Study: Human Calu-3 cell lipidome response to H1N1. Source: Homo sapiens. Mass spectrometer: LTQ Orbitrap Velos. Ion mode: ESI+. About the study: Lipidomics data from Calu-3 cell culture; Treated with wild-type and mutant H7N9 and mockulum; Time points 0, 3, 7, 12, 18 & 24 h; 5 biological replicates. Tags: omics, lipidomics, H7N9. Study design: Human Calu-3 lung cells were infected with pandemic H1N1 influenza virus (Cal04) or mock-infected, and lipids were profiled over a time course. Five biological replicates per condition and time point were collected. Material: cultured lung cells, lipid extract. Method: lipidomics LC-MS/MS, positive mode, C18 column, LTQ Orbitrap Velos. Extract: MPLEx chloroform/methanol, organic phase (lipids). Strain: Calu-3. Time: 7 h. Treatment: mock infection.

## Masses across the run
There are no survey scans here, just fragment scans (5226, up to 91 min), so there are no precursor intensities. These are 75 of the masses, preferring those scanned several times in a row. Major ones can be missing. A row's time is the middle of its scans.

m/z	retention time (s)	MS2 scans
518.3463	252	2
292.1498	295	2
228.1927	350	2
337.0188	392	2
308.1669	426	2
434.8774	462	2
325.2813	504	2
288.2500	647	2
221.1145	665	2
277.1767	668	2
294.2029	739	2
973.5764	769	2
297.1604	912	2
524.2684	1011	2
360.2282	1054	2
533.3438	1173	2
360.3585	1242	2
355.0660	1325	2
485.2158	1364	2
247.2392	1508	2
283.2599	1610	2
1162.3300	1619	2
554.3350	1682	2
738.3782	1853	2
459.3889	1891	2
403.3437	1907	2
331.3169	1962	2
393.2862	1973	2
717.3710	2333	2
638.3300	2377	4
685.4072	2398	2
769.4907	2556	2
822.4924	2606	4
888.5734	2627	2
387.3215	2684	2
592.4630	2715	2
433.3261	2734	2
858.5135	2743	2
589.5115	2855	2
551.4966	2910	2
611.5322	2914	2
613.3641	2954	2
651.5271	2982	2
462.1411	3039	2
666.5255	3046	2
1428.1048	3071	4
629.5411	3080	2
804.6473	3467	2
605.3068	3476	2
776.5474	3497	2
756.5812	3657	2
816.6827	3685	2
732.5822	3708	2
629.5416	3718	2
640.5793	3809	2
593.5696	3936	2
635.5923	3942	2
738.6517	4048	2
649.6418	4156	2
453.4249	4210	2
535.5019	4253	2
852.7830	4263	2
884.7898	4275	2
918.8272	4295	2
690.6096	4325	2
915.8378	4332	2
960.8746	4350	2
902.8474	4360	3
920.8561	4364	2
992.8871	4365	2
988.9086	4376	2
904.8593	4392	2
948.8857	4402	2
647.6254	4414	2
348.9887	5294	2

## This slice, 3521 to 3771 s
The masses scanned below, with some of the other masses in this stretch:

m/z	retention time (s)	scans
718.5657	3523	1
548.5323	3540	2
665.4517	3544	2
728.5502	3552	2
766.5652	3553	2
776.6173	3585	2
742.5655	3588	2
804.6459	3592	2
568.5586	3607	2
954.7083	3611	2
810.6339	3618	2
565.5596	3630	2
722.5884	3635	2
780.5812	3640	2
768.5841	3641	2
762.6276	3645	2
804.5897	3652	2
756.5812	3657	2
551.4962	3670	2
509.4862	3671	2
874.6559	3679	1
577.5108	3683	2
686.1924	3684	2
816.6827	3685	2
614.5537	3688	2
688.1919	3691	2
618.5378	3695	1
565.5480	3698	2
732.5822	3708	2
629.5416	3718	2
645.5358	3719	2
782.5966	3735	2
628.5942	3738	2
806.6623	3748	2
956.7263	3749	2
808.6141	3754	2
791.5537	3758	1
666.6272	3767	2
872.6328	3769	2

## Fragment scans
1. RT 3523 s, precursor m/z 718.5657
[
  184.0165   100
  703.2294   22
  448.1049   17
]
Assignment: Best ion formula, uncertain: C40H79NO7P+.

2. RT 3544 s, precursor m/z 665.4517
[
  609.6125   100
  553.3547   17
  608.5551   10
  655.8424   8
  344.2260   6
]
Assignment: Best ion formula, uncertain: C42H64O4P+. What was isolated is the M+2 isotope of that ion.

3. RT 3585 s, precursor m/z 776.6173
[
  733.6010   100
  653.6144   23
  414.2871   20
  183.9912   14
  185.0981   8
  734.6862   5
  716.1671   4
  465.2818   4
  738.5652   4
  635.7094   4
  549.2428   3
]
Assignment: Likely formula C43H86NO8P ([M+H]+, ion C43H87NO8P+). This scan alone may not settle the call.
Peaks:
  183.9912 = C7H5O4P+•

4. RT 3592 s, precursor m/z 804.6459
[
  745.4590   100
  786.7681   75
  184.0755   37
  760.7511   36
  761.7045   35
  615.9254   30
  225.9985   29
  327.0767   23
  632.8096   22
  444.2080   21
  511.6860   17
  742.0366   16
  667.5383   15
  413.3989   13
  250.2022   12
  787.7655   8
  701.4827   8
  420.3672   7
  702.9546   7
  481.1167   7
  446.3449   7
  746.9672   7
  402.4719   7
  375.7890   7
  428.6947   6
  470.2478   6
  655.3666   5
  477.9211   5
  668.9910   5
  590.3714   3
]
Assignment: Best ion formula, uncertain: C45H91NO8P+. Some main peaks are unassigned, so the spectrum may be mixed.

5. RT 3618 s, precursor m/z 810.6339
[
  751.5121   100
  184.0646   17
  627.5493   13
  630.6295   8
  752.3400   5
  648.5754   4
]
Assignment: Composition C47H89NO7P+; not identified further. This scan alone may not settle the call. Some main peaks are unassigned, so the spectrum may be mixed.

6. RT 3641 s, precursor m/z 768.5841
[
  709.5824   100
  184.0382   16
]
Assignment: Best ion formula, uncertain: C42H84NNaO7P+. This scan alone may not settle the call.

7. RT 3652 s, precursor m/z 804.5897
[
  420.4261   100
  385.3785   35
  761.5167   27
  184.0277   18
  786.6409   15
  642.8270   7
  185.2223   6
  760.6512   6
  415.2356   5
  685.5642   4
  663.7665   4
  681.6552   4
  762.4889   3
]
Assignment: Composition C47H83NO7P+; not identified further. This scan alone may not settle the call. Some main peaks are unassigned, so the spectrum may be mixed.

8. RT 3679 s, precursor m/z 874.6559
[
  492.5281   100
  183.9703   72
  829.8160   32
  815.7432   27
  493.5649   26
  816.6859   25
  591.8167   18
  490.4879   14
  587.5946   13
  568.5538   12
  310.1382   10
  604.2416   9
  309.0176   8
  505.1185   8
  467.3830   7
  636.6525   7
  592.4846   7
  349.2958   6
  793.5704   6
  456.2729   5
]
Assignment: Best ion formula, uncertain: C48H93NO10P+. This scan alone may not settle the call.

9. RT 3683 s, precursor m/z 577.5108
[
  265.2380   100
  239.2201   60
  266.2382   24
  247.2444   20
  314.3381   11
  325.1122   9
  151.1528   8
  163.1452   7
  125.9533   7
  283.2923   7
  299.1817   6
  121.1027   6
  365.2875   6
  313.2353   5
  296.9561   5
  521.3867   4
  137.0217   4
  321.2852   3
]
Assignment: No annotation.

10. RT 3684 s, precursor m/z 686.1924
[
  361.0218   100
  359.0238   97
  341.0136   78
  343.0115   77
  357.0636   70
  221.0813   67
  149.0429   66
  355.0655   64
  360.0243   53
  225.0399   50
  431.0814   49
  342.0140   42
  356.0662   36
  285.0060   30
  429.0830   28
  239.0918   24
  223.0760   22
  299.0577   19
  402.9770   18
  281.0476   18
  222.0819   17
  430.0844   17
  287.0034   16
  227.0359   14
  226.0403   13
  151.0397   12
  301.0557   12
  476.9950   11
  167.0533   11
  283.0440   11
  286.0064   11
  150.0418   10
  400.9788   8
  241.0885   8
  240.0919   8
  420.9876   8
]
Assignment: Likely siloxane background ion.

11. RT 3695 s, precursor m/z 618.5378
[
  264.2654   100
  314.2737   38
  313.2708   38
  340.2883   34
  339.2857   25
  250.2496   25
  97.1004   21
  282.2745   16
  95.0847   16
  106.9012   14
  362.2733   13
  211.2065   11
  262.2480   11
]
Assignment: Low-mass fragments fit 97.1004 C7H13+, 95.0847 C7H11+.

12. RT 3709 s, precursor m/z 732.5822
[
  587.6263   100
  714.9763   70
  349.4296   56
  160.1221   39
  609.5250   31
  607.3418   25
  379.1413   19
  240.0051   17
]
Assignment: Best ion formula, uncertain: C41H81NO7P+. What was isolated is the M+2 isotope of that ion.

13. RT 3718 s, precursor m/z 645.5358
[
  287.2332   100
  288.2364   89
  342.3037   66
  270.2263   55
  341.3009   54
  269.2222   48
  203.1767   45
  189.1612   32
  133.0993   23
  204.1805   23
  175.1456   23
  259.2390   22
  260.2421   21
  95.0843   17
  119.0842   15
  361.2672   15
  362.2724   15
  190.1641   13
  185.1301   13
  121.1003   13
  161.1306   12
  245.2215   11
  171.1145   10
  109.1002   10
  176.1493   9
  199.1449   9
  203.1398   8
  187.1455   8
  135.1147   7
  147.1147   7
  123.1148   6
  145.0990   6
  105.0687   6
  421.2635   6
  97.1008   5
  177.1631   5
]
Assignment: Low-mass fragments fit 121.1003 C9H13+, 97.1008 C7H13+.

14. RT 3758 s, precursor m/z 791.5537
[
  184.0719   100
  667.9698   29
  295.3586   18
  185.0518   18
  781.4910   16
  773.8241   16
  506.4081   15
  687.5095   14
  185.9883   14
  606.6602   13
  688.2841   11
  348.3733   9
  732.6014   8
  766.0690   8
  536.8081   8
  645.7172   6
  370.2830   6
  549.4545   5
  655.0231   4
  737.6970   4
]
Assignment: Best ion formula, uncertain: C41H80N2O10P+.

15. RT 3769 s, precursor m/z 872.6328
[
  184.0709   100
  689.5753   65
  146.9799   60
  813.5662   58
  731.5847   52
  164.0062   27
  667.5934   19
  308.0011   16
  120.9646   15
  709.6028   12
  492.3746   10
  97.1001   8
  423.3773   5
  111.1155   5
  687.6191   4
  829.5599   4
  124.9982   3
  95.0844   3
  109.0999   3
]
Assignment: Best ion formula, uncertain: C48H91NO10P+.
Peaks:
  146.9799 = C3HNO6+•
  731.5847 = C45H79O7+
  813.5662 = C45H82O10P+ (C3H9N lost)

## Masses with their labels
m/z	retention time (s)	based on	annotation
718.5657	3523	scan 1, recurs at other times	perhaps an isotope peak of C40H79NO7P+ (perhaps background, or a peak's tail)
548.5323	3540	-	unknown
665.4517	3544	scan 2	perhaps an isotope peak of C42H64O4P+
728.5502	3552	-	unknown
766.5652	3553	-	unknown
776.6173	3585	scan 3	probably C43H86NO8P [M+H]+
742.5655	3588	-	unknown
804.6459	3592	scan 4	tentatively C45H91NO8P+ (the spectrum may be mixed)
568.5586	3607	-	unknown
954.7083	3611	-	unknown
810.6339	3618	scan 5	probably C47H89NO7P+ (the spectrum may be mixed)
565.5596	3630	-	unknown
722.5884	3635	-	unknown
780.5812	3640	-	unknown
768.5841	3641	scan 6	tentatively C42H84NNaO7P+
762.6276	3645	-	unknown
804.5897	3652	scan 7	probably C47H83NO7P+ (the spectrum may be mixed)
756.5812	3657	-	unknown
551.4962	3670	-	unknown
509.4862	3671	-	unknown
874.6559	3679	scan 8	tentatively C48H93NO10P+
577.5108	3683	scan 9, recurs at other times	unknown (perhaps background, or a peak's tail)
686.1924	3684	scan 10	probably a siloxane background ion
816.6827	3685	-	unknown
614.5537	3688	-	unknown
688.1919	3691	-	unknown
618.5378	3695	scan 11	unknown
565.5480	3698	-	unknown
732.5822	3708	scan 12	perhaps an isotope peak of C41H81NO7P+
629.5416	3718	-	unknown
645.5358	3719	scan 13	unknown
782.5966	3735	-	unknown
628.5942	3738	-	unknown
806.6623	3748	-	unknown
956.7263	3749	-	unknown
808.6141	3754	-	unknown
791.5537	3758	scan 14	tentatively C41H80N2O10P+
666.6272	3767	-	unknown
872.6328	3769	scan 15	tentatively C48H91NO10P+